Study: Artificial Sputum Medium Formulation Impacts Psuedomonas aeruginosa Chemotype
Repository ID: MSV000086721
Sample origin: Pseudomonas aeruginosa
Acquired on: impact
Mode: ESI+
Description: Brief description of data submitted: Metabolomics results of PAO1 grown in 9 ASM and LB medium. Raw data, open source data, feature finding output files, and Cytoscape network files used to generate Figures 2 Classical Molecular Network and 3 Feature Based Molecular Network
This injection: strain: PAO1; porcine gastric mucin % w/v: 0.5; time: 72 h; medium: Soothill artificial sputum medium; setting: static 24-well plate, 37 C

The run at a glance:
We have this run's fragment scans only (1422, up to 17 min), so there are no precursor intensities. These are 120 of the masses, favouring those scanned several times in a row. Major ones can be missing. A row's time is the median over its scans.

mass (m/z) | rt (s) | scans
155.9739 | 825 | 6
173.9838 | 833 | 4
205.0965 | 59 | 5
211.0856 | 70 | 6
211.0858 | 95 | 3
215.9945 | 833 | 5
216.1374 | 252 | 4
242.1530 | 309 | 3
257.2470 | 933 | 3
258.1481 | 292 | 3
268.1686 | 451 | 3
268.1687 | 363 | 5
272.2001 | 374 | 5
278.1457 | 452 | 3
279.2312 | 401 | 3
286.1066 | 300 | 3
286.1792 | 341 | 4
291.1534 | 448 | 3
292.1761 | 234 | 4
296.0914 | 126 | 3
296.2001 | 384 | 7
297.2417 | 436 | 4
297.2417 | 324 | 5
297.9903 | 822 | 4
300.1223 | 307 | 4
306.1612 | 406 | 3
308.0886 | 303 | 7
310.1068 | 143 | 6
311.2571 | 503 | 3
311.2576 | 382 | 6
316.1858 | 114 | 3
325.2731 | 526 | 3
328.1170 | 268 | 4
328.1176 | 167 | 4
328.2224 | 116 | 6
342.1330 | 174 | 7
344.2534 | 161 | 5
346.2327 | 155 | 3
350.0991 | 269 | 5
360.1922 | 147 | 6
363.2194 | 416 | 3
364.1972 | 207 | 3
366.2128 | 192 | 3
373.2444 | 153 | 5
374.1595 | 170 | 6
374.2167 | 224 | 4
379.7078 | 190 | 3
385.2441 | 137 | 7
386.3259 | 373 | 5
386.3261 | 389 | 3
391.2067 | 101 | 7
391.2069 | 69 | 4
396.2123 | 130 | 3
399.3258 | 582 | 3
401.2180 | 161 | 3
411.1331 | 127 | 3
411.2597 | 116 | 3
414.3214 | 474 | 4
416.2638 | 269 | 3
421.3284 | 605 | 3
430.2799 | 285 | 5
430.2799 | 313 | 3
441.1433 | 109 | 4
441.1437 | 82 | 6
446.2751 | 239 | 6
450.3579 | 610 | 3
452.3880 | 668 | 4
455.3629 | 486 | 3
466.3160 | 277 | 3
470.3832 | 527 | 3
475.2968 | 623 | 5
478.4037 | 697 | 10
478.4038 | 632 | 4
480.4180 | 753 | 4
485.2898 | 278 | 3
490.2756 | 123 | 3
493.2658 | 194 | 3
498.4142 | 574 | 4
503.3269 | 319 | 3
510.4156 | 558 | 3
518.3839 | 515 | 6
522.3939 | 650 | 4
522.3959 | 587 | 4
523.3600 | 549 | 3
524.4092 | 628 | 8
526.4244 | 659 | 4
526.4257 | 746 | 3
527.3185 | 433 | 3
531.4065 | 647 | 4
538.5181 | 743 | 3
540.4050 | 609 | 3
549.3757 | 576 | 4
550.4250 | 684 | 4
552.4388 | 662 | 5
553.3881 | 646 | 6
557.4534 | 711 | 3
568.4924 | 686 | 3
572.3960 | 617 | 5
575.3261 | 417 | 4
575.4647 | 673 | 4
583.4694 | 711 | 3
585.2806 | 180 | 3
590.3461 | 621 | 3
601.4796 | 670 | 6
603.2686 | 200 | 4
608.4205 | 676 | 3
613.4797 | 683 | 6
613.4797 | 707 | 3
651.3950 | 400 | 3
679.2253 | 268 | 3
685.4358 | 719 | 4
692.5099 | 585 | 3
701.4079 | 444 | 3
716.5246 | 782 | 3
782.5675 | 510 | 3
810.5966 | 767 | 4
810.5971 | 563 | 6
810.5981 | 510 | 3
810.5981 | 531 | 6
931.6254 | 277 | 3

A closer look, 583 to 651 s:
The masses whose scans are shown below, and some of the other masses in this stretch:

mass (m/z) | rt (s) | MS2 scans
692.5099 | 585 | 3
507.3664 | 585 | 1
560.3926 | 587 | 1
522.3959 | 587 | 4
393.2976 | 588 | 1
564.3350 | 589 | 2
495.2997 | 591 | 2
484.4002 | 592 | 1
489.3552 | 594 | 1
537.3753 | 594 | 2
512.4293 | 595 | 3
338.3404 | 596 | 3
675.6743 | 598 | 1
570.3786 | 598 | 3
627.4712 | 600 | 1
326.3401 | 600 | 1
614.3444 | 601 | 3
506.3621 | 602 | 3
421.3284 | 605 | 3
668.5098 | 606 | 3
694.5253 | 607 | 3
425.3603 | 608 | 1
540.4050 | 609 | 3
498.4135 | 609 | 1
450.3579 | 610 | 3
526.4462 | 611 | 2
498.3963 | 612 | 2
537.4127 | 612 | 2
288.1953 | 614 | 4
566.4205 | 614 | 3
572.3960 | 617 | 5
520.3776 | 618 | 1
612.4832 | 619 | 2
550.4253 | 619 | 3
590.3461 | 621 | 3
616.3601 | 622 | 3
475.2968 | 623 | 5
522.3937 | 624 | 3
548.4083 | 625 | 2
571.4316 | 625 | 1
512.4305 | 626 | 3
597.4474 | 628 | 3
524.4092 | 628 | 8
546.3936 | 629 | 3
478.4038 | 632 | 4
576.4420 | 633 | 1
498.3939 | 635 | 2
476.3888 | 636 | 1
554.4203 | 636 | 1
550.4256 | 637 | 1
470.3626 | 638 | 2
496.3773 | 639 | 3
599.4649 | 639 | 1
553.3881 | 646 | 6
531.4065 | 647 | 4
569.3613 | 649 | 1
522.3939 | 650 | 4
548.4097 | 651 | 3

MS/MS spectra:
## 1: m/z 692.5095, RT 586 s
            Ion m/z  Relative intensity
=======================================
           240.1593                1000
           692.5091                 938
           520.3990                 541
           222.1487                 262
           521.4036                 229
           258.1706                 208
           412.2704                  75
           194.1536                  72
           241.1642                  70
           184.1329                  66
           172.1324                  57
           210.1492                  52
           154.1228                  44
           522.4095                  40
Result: Candidate ion formulas, none certain: C37H74NO8S+ 0.18.

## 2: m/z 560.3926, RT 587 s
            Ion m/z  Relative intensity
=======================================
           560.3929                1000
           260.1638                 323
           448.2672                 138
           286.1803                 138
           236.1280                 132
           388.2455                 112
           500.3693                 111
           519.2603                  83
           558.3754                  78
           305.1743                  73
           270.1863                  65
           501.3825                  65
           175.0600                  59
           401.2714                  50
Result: Ion formula probably C31H55NNaO6+. This scan alone may not settle the call.
Annotated peaks:
- 175.0600 C7H11O5+
- 236.1280 C13H18NO3+
- 260.1638 C16H22NO2+
- 286.1803 C18H24NO2+
- 305.1743 C18H25O4+
- 388.2455 C21H35NNaO4+
- 448.2672 C23H39NNaO6+
- 500.3693 C29H51NNaO4+
- 501.3825 C31H51NO4+•
- 560.3929 precursor

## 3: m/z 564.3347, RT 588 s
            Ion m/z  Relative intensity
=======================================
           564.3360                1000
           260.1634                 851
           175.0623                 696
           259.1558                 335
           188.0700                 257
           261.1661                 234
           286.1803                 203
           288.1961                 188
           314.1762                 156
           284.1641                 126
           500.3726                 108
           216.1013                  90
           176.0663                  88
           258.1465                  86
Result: Candidate ion formulas, none certain: C31H50NO6S+ 0.27.

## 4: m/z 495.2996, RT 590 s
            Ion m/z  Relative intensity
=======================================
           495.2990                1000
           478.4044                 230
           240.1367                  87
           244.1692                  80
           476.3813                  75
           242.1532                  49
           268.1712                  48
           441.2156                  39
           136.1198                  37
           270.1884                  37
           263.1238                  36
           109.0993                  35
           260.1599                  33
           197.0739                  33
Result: No annotation.

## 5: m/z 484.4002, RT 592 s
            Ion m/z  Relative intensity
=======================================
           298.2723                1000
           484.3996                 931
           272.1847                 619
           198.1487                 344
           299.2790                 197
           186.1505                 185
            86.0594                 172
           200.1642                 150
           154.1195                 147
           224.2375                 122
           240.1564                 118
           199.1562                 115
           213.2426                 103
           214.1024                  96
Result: Low-mass fragments fit 86.0594 C4H8NO+. Candidate ion formulas, none certain: C28H54NO5+ 0.15.

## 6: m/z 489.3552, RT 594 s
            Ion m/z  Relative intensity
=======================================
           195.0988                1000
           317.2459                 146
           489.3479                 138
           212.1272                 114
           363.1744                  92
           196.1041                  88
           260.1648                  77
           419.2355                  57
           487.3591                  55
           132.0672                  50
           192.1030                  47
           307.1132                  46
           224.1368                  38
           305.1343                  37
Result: Ion formula probably C30H49O5+. This spectrum alone may not be enough to confirm it. Much of the strong signal is not assigned to this ion.

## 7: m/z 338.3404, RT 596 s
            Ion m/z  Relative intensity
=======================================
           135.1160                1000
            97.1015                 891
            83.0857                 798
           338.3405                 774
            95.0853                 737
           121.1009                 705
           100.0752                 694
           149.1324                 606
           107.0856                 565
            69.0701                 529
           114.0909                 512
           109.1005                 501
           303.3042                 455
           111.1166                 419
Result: The ion is C22H44NO+.
Annotated peaks:
- 69.0701 C5H9+
- 83.0857 C6H11+
- 95.0853 C7H11+
- 97.1015 C7H13+
- 100.0752 C5H10NO+
- 107.0856 C8H11+
- 109.1005 C8H13+
- 111.1166 C8H15+
- 114.0909 C6H12NO+
- 121.1009 C9H13+
- 135.1160 C10H15+
- 149.1324 C11H17+
- 303.3042 C22H39+
- 338.3405 precursor

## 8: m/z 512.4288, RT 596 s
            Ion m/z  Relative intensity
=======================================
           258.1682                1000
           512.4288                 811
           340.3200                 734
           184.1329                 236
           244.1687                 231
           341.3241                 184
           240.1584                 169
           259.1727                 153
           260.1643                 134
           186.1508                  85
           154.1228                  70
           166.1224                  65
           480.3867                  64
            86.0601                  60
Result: Candidate ion formulas, none certain: C30H58NO5+ 0.71. Under C30H58NO5+: assigned product ions: 340.3200 C21H42NO2+, 260.1643 C16H22NO2+, 258.1682 C13H24NO4+, 244.1687 C16H22NO+, 240.1584 C13H22NO3+, 184.1329 C10H18NO2+, 166.1224 C10H16NO+, 154.1228 C9H16NO+, 86.0601 C4H8NO+.

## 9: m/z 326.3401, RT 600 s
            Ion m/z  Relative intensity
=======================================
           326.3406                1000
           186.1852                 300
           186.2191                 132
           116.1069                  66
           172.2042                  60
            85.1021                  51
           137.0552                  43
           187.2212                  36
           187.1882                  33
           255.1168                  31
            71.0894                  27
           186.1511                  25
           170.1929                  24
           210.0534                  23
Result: Ion formula probably C21H44NO+.

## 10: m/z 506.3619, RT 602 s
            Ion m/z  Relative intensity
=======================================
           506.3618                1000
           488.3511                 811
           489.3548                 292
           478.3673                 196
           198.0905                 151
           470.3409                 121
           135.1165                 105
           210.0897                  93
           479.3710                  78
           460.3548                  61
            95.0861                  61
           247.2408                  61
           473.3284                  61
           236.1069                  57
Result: Losses from the precursor: H2O to 488.3511, CO to 478.3673, 2 H2O to 470.3409. Low-mass fragments fit 135.1165 C10H15+, 95.0861 C7H11+. Candidate ion formulas, none certain: C26H53NO6P+ 0.21.

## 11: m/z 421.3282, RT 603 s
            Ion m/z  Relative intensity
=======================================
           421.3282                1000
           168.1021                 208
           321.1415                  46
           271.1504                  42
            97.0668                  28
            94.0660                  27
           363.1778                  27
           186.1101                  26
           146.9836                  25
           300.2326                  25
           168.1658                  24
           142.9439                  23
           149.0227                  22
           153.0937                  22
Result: Not annotated.

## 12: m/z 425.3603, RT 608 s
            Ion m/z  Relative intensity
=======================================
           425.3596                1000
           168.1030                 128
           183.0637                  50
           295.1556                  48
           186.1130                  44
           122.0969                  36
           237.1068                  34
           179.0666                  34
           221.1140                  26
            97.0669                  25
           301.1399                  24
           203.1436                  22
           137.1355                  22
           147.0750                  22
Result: Ion formula probably C26H49O4+. This scan alone may not settle the call.

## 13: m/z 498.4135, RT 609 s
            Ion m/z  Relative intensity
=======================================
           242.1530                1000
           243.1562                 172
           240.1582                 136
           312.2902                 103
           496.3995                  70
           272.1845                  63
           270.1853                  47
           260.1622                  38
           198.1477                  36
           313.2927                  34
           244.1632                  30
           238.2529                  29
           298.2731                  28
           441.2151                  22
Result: Candidate ion formulas, none certain: C29H56NO5+ 0.70. Under C29H56NO5+: fragments: 312.2902 C19H38NO2+, 272.1845 C14H26NO4+, 270.1853 C18H24NO+, 242.1530 C16H20NO+, 240.1582 C13H22NO3+.

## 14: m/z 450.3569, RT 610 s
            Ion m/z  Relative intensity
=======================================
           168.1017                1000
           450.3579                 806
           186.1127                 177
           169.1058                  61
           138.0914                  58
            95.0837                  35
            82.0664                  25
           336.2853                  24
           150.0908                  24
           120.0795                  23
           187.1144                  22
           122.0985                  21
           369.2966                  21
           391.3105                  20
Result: Candidate ion formulas, none certain: C27H48NO4+ 0.77. If right, neutral C27H47NO4, [M+H]+. Under C27H48NO4+: assigned ions: 186.1127 C9H16NO3+, 168.1017 C9H14NO2+, 138.0914 C8H12NO+.

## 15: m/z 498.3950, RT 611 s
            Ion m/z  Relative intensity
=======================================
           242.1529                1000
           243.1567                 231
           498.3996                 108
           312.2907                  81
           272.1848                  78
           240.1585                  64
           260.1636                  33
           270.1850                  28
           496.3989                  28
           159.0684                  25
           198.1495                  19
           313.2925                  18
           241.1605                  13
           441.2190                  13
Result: Ion formula probably C32H52NO3+.
Annotated peaks:
- 240.1585 C13H22NO3+
- 242.1529 C16H20NO+
- 312.2907 C19H38NO2+

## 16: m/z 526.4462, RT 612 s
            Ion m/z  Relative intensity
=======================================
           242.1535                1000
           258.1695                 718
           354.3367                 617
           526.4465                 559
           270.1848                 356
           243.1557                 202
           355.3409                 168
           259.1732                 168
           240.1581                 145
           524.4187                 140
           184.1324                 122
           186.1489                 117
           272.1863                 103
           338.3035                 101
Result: Candidate ion formulas, none certain: C31H60NO5+ 0.53. Under C31H60NO5+: fragment formulas: 354.3367 C22H44NO2+, 338.3035 C21H40NO2+, 270.1848 C18H24NO+, 258.1695 C13H24NO4+, 242.1535 C16H20NO+, 240.1581 C13H22NO3+, 186.1489 C10H20NO2+, 184.1324 C10H18NO2+.

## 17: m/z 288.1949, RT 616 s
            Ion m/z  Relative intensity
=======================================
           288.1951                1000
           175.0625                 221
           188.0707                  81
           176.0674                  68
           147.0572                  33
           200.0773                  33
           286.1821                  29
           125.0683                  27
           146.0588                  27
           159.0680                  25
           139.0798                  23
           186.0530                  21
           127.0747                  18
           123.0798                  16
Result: The ion is C18H26NO2+. Class: Quinolines and derivatives.
Annotated peaks:
- 123.0798 C8H11O+
- 127.0747 C7H11O2+
- 146.0588 C9H8NO+
- 159.0680 C10H9NO+•
- 175.0625 C10H9NO2+•
- 188.0707 C11H10NO2+
- 288.1951 precursor

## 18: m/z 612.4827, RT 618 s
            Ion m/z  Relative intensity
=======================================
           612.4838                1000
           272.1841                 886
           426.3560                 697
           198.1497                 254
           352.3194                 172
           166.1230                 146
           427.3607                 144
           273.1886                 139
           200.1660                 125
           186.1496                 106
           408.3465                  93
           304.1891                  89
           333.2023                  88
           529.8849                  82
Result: Low-mass fragments fit 166.1230 C10H16NO+.

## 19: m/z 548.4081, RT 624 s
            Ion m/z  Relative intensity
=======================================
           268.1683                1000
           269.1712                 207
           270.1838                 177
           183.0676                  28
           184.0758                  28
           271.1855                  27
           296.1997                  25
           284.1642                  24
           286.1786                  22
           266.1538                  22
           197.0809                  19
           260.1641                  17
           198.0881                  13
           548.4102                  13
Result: Ion formula probably C36H54NO3+.
Annotated peaks:
- 268.1683 C18H22NO+
- 270.1838 C18H24NO+
- 548.4102 precursor

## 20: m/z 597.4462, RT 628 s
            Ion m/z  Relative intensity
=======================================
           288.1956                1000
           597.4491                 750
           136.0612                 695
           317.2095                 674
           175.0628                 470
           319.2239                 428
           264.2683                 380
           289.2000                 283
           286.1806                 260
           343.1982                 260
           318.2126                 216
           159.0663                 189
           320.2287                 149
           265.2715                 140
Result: No annotation.

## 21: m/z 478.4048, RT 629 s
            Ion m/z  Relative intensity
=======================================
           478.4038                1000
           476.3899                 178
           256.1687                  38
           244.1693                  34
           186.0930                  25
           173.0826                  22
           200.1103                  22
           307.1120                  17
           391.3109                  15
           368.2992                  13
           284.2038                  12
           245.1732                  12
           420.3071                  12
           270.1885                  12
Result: Candidate ion formulas, none certain: C30H56NOS+ 0.16.

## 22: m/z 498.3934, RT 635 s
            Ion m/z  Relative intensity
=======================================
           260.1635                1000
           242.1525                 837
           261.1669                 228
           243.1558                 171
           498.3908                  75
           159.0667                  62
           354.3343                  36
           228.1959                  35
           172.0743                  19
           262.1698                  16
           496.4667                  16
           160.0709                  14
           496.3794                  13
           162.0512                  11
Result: Ion C32H52NO3+, likely [M+H]+ of C32H51NO3; structure open.
Annotated peaks:
- 242.1525 C16H20NO+
- 260.1635 C16H22NO2+
- 498.3908 precursor
Possible structures for C32H51NO3 [M+H]+ (probability):
- CCCCCCCCCCCCCCCC(=O)OCCCCCCCc1cc(=O)c2ccccc2[nH]1 (in silico) (0.13)
- none of these (0.87)

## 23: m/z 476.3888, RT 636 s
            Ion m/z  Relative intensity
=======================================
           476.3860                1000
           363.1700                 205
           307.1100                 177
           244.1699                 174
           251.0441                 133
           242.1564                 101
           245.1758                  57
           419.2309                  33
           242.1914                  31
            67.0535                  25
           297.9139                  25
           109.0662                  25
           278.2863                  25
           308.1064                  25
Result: Low-mass fragments fit 67.0535 C5H7+.

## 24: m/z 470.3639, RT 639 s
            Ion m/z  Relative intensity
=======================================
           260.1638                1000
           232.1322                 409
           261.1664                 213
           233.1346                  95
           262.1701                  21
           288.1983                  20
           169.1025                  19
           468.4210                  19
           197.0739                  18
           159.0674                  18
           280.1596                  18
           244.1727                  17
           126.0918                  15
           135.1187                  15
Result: Candidate ion formulas, none certain: C30H48NO3+ 0.14.

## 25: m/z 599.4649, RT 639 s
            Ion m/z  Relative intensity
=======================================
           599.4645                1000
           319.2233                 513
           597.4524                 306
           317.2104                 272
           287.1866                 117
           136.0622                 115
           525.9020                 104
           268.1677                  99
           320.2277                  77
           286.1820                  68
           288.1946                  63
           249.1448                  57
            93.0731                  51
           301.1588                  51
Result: No annotation.

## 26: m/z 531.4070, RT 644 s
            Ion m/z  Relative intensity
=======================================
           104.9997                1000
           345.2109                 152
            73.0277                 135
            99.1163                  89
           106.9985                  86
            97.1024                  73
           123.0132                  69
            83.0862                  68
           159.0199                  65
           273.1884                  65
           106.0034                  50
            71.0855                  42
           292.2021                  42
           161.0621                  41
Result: Ion C30H59O5S+, likely [M+H]+ of C30H58O5S; structure open.
Annotated peaks:
- 71.0855 C5H11+
- 73.0277 C3H5O2+
- 83.0862 C6H11+
- 99.1163 C7H15+
- 104.9997 C3H5O2S+
- 161.0621 C7H13O2S+
- 273.1884 C15H29O2S+
Possible structures for C30H58O5S [M+H]+ (probability):
- Didodecyl 3,3'-sulphinylbispropionate, CCCCCCCCCCCCOC(=O)CC[S+]([O-])CCC(=O)OCCCCCCCCCCCC (0.44)
- CCCCCCCCCCCCOC(=O)CCSCCC(=O)OCCCCCCC(O)CCCCC (0.04)
- CCCCCCCCCCCCOC(=O)CCSCC(O)C(=O)OCCCCCCCCCCCC (0.03)
- CCCCCCCCCCCCOC(=O)CCSCCC(=O)OCCCCCCCCCCCCO (in silico) (0.03)
- none of these (0.46)

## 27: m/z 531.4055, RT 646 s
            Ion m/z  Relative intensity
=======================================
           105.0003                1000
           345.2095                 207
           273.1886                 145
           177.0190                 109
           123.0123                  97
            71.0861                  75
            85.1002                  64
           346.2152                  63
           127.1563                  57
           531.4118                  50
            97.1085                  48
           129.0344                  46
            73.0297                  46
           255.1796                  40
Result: Ion C30H59O5S+, likely [M+H]+ of C30H58O5S; structure open.
Annotated peaks:
- 71.0861 C5H11+
- 85.1002 C6H13+
- 105.0003 C3H5O2S+
- 273.1886 C15H29O2S+
- 345.2095 C18H33O4S+
- 531.4118 precursor
Possible structures for C30H58O5S [M+H]+ (probability):
- Didodecyl 3,3'-sulphinylbispropionate, CCCCCCCCCCCCOC(=O)CC[S+]([O-])CCC(=O)OCCCCCCCCCCCC (0.44)
- CCCCCCCCCCCCOC(=O)CCSCCC(=O)OCCCCCCC(O)CCCCC (0.04)
- CCCCCCCCCCCCOC(=O)CCSCC(O)C(=O)OCCCCCCCCCCCC (0.03)
- CCCCCCCCCCCCOC(=O)CCSCCC(=O)OCCCCCCCCCCCCO (in silico) (0.03)
- none of these (0.46)

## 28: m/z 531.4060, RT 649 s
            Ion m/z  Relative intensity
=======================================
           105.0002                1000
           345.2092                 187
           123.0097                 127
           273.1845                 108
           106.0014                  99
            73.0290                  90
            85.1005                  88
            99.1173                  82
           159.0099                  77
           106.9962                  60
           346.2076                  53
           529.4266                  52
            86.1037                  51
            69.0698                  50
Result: Ion C30H59O5S+, likely [M+H]+ of C30H58O5S; structure open.
Annotated peaks:
- 69.0698 C5H9+
- 73.0290 C3H5O2+
- 85.1005 C6H13+
- 99.1173 C7H15+
- 105.0002 C3H5O2S+
- 106.9962 C2H3O5+
- 159.0099 C6H7O3S+
- 273.1845 C18H25O2+
- 345.2092 C18H33O4S+
Possible structures for C30H58O5S [M+H]+ (probability):
- Didodecyl 3,3'-sulphinylbispropionate, CCCCCCCCCCCCOC(=O)CC[S+]([O-])CCC(=O)OCCCCCCCCCCCC (0.44)
- CCCCCCCCCCCCOC(=O)CCSCCC(=O)OCCCCCCC(O)CCCCC (0.04)
- CCCCCCCCCCCCOC(=O)CCSCC(O)C(=O)OCCCCCCCCCCCC (0.03)
- CCCCCCCCCCCCOC(=O)CCSCCC(=O)OCCCCCCCCCCCCO (in silico) (0.03)
- none of these (0.46)

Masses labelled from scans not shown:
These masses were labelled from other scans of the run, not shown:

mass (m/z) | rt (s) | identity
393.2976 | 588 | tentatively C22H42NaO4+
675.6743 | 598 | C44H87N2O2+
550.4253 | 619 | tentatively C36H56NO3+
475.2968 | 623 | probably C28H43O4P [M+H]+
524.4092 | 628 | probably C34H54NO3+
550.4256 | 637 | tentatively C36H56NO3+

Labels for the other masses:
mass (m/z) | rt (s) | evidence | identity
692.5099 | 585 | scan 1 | unknown
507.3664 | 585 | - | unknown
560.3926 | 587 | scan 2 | tentatively C31H55NNaO6+
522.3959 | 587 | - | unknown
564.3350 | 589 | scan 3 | unknown
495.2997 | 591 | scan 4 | unknown
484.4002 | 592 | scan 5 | unknown
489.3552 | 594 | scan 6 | tentatively C30H49O5+ (the spectrum may be mixed)
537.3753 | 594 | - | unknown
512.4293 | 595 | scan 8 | unknown
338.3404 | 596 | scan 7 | C22H44NO+
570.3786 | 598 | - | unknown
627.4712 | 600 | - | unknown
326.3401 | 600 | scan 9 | tentatively C21H44NO+
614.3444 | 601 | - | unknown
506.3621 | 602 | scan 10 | unknown
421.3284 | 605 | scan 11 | unknown
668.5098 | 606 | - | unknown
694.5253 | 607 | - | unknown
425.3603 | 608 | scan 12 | tentatively C26H49O4+
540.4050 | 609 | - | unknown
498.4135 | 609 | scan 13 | unknown
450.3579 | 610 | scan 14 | unknown
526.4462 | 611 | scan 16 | unknown
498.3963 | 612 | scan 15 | tentatively C32H52NO3+
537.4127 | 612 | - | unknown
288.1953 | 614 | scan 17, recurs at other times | C18H26NO2+ (perhaps background, or a peak's tail)
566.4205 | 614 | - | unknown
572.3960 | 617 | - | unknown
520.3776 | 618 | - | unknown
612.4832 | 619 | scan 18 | unknown
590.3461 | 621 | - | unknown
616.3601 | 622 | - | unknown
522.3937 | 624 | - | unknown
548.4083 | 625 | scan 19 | tentatively C36H54NO3+
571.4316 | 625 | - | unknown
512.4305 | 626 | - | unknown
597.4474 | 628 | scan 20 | unknown
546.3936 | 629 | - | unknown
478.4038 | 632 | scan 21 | unknown
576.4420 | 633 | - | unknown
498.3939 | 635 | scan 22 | probably C32H51NO3 [M+H]+
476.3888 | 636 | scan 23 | unknown
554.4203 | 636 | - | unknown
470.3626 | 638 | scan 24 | unknown
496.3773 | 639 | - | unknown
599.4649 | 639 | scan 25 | unknown
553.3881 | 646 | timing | probably [M+Na]+ of the molecule that gives 531.4065 (C30H58O5S)
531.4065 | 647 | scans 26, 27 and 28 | probably C30H58O5S [M+H]+
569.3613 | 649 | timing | probably [M+K]+ of the molecule that gives 531.4065 (C30H58O5S)
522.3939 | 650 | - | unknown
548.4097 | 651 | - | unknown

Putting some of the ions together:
- At 647 s, 3 masses probably come from one molecule, C30H58O5S: 531.4065 [M+H]+, 553.3881 [M+Na]+ and 569.3613 [M+K]+.